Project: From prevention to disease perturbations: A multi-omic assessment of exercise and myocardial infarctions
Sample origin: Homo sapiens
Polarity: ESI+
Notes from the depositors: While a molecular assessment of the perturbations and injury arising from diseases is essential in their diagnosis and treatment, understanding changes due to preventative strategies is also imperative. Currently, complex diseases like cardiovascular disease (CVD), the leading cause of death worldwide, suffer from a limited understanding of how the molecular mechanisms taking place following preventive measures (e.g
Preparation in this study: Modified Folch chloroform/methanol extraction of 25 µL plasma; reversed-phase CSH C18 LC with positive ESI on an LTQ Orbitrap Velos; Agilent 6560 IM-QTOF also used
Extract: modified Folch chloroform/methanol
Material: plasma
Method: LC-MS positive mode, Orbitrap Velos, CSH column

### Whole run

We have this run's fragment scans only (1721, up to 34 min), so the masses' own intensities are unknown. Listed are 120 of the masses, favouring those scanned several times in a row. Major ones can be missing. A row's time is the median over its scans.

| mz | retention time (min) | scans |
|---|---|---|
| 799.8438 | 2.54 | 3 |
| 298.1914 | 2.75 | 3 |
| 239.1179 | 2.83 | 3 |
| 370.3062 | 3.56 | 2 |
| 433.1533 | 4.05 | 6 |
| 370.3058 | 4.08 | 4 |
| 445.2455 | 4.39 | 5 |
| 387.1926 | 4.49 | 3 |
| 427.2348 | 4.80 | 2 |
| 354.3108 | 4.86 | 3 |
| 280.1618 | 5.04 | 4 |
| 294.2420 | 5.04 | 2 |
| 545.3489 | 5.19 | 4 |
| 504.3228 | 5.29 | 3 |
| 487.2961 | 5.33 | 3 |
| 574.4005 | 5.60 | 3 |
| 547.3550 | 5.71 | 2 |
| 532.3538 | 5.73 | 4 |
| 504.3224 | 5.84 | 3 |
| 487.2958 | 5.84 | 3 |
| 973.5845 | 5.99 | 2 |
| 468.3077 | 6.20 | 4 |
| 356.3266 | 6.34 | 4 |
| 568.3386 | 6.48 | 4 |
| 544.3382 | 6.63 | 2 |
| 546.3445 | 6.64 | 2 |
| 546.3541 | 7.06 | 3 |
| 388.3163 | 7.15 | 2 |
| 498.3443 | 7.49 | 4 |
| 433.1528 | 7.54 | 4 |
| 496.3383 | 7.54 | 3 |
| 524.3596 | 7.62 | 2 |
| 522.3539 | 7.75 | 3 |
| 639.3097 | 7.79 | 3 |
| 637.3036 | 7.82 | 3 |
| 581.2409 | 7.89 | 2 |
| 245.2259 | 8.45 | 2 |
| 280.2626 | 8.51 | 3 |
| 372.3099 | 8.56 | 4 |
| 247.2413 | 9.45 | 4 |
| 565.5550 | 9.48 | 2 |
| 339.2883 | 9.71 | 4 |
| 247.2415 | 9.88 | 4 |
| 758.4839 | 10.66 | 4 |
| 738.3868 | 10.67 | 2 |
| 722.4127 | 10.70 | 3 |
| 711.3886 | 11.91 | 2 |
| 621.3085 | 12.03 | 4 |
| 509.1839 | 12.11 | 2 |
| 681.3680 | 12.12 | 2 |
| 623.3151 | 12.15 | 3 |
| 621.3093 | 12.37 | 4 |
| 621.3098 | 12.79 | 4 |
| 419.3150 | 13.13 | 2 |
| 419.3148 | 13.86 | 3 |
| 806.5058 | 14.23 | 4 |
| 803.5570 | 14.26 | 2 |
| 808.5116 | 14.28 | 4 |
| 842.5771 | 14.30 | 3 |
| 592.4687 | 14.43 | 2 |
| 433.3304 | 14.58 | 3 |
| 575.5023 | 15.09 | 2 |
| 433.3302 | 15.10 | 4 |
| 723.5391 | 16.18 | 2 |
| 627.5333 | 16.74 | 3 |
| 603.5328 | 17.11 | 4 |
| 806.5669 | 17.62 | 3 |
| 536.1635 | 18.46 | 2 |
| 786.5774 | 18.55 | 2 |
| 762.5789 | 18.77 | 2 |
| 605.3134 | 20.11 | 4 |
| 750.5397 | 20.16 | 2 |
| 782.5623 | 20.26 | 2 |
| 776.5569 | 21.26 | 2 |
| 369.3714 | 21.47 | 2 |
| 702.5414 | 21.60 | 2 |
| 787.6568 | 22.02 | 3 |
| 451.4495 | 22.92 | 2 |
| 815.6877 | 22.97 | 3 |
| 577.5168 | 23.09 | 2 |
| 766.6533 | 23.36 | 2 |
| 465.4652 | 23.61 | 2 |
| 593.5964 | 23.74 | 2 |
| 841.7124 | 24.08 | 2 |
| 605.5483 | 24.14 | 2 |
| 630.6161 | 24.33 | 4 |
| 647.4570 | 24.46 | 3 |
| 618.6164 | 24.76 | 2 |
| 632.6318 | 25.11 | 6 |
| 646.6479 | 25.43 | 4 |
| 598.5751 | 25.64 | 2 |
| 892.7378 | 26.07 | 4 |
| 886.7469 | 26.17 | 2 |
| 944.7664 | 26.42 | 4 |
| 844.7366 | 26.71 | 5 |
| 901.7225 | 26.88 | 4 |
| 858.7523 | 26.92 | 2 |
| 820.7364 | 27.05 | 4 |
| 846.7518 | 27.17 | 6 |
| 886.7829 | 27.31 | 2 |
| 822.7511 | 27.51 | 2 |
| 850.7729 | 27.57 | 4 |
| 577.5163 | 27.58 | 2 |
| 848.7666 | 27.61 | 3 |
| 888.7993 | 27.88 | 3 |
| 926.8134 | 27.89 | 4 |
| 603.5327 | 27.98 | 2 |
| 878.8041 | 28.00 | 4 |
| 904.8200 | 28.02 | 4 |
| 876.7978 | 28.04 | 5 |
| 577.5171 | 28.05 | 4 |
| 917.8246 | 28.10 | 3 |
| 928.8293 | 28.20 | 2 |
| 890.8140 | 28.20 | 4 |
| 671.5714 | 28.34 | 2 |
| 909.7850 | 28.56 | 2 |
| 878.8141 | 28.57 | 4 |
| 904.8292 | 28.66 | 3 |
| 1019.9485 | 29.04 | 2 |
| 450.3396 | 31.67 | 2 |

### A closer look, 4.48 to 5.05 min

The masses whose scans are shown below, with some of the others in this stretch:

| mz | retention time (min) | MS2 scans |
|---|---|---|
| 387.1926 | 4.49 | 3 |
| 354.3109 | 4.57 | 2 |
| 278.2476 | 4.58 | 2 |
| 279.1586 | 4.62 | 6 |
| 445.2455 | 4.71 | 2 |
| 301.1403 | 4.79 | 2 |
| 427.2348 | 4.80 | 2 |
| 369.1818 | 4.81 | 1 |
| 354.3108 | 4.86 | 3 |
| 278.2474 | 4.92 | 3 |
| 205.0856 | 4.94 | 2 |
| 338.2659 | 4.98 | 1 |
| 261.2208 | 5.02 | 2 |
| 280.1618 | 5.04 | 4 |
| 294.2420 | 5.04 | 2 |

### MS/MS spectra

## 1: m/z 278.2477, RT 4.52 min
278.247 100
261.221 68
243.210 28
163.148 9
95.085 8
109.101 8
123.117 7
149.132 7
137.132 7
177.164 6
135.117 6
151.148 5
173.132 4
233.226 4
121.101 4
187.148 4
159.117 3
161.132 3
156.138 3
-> Composition C18H32NO+; not identified further. (p = 0.98).
Assigned peaks: m/z 95.085 C7H11+; m/z 109.101 C8H13+; m/z 121.101 C9H13+; m/z 123.117 C9H15+; m/z 135.117 C10H15+; m/z 137.132 C10H17+; m/z 149.132 C11H17+; m/z 151.148 C11H19+; m/z 156.138 C9H18NO+; m/z 161.132 C12H17+; m/z 163.148 C12H19+; m/z 177.164 C13H21+; m/z 233.226 C17H29+ (CH3NO lost); m/z 243.210 C18H27+ (H2O + NH3 lost); m/z 261.221 C18H29O+ (NH3 lost); m/z 278.247 C18H32NO+ (precursor)

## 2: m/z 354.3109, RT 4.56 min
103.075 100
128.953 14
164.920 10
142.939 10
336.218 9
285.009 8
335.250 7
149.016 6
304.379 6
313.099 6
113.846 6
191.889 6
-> Likely siloxane background ion. A better scan would help confirm this. (p = 0.93)

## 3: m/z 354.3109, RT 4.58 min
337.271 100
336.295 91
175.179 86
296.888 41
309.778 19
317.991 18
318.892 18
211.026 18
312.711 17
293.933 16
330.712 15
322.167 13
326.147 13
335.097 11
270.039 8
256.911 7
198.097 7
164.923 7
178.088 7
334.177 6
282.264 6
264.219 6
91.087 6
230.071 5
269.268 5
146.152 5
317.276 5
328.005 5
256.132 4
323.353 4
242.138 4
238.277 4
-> Likely siloxane background ion. A better scan would help confirm this. (p = 0.93)

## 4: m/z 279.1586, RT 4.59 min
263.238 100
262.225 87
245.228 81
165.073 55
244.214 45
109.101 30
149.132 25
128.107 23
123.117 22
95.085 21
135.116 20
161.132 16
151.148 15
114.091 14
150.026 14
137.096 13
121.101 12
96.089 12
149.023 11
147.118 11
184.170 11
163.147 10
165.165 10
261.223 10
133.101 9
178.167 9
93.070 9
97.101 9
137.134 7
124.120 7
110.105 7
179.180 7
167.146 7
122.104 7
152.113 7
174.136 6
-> Ion C16H23O4+, likely [M+H]+ of C16H22O4; structure open.

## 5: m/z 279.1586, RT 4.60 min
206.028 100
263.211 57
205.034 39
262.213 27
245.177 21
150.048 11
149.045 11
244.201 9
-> Composition C16H23O4+; not identified further. A better scan would help confirm this. Some main peaks are unassigned, so the spectrum may be mixed.

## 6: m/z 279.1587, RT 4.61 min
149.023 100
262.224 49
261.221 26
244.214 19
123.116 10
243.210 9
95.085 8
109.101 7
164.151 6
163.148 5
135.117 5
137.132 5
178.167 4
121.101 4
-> Ion C16H23O4+, likely [M+H]+ of C16H22O4; structure open. (p = 0.89). Likely class: Benzene and substituted derivatives. A better scan would help confirm this.
Structure candidates for C16H22O4 [M+H]+, most likely first: Dibutyl phthalate, CCCCOC(=O)c1ccccc1C(=O)OCCCC: 0.27; Diisobutyl phthalate, CC(C)COC(=O)c1ccccc1C(=O)OCC(C)C: 0.05; Octyl hydrogen phthalate, CCCCCCCCOC(=O)c1ccccc1C(=O)O: 0.04; something else: 0.64
Assigned peaks: m/z 95.085 C7H11+; m/z 109.101 C8H13+; m/z 121.101 C9H13+; m/z 123.116 C9H15+; m/z 135.117 C10H15+; m/z 137.132 C10H17+; m/z 149.023 C8H5O3+; m/z 163.148 C12H19+

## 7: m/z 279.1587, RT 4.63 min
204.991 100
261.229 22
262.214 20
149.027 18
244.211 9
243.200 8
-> Composition C16H23O4+; not identified further. A better scan would help confirm this. Some main peaks are unassigned, so the spectrum may be mixed.

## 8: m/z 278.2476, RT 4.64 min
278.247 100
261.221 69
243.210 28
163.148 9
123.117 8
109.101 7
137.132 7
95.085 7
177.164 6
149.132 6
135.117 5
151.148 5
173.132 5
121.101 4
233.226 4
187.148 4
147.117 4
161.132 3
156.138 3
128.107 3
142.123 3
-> Composition C18H32NO+; not identified further. (p = 0.98).
Assigned peaks: m/z 95.085 C7H11+; m/z 109.101 C8H13+; m/z 121.101 C9H13+; m/z 123.117 C9H15+; m/z 128.107 C7H14NO+; m/z 135.117 C10H15+; m/z 137.132 C10H17+; m/z 142.123 C8H16NO+; m/z 147.117 C11H15+; m/z 149.132 C11H17+; m/z 151.148 C11H19+; m/z 156.138 C9H18NO+; m/z 161.132 C12H17+; m/z 163.148 C12H19+; m/z 177.164 C13H21+; m/z 233.226 C17H29+ (CH3NO lost); m/z 243.210 C18H27+ (H2O + NH3 lost); m/z 261.221 C18H29O+ (NH3 lost); m/z 278.247 C18H32NO+ (precursor)

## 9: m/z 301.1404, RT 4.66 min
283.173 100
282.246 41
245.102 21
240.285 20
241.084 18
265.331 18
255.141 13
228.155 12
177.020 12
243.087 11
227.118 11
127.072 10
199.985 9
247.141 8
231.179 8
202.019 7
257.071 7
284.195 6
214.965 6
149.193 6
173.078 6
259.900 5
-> Composition C16H22NaO4+; not identified further. This ion alone may not settle the call.

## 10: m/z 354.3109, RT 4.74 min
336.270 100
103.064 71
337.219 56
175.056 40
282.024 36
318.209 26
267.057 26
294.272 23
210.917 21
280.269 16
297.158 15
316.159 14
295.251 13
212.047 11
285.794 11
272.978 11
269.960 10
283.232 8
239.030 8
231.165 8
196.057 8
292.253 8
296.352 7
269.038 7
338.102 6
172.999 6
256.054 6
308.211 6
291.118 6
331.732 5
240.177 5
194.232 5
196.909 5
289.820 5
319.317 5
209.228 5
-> Likely siloxane background ion. A better scan would help confirm this. (p = 0.93)

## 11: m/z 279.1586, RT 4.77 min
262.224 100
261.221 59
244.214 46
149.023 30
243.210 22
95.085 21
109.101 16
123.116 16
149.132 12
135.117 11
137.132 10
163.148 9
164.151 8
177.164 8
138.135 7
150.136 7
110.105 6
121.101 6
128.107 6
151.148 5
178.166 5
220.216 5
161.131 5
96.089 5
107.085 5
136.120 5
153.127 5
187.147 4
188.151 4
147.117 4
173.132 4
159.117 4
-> Ion C16H23O4+, likely [M+H]+ of C16H22O4; structure open.

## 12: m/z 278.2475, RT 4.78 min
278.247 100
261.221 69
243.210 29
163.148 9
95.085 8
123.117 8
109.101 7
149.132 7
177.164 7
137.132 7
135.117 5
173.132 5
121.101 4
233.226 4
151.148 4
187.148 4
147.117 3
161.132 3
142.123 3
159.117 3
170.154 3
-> Composition C18H32NO+; not identified further. (p = 0.98).
Assigned peaks: m/z 95.085 C7H11+; m/z 109.101 C8H13+; m/z 121.101 C9H13+; m/z 123.117 C9H15+; m/z 135.117 C10H15+; m/z 137.132 C10H17+; m/z 142.123 C8H16NO+; m/z 147.117 C11H15+; m/z 149.132 C11H17+; m/z 151.148 C11H19+; m/z 161.132 C12H17+; m/z 163.148 C12H19+; m/z 170.154 C10H20NO+; m/z 177.164 C13H21+; m/z 233.226 C17H29+ (CH3NO lost); m/z 243.210 C18H27+ (H2O + NH3 lost); m/z 261.221 C18H29O+ (NH3 lost); m/z 278.247 C18H32NO+ (precursor)

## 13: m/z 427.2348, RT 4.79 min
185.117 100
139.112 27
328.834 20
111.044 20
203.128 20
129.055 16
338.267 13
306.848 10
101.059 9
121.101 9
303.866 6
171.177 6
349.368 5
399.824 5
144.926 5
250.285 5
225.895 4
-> By mass alone: 139.112 C9H15O+, 129.055 C6H9O3+, 121.101 C9H13+. Tentative formulas, best first: C19H39O8S+, score 0.13; C19H41O6P2+, score 0.12. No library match.

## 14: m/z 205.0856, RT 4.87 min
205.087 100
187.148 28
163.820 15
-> Composition C12H13O3+; not identified further. A better scan would help confirm this.

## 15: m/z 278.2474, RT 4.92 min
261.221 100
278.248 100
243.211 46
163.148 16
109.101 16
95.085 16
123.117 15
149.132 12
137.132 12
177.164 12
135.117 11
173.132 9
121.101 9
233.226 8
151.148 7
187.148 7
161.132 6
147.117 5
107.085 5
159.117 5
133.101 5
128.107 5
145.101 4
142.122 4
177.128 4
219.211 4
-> Composition C18H32NO+; not identified further. (p = 0.98).
Assigned peaks: m/z 95.085 C7H11+; m/z 107.085 C8H11+; m/z 109.101 C8H13+; m/z 121.101 C9H13+; m/z 123.117 C9H15+; m/z 128.107 C7H14NO+; m/z 133.101 C10H13+; m/z 135.117 C10H15+; m/z 137.132 C10H17+; m/z 142.122 C8H16NO+; m/z 145.101 C11H13+; m/z 147.117 C11H15+; m/z 149.132 C11H17+; m/z 151.148 C11H19+; m/z 161.132 C12H17+; m/z 163.148 C12H19+; m/z 177.128 C12H17O+; m/z 177.164 C13H21+; m/z 219.211 C16H27+ (C2H5NO lost); m/z 233.226 C17H29+ (CH3NO lost); m/z 243.211 C18H27+ (H2O + NH3 lost); m/z 261.221 C18H29O+ (NH3 lost); m/z 278.248 C18H32NO+ (precursor)

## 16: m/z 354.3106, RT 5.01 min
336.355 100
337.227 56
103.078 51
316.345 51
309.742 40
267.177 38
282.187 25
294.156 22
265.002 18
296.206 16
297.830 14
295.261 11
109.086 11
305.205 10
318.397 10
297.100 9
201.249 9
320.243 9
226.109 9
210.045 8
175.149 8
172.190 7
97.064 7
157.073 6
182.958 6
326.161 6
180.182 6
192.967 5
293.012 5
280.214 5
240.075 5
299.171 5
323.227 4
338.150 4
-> Tentative composition C20H40N3O2+. A better scan would help confirm this. Some main peaks are unassigned, so the spectrum may be mixed.

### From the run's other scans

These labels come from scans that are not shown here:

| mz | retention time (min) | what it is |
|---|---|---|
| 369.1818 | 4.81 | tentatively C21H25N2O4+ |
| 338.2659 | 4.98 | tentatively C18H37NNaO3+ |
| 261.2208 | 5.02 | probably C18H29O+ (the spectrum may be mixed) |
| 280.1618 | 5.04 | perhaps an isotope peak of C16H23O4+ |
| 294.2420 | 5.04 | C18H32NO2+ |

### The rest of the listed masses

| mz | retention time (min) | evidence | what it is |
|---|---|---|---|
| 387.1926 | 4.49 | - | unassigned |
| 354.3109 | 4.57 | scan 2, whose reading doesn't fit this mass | unassigned |
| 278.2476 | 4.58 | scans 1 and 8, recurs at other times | C18H32NO+ (perhaps background, or a peak's tail) |
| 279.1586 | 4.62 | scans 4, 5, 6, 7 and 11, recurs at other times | probably C16H22O4 [M+H]+ (perhaps background, or a peak's tail) |
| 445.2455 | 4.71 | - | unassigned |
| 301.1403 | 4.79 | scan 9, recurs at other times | probably C16H22NaO4+ (perhaps background, or a peak's tail) |
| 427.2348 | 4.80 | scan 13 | unassigned |
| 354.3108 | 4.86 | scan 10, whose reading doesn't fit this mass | unassigned |
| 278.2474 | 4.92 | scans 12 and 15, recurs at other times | C18H32NO+ (perhaps background, or a peak's tail) |
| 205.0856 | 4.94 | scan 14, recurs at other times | probably C12H13O3+ (perhaps background, or a peak's tail) |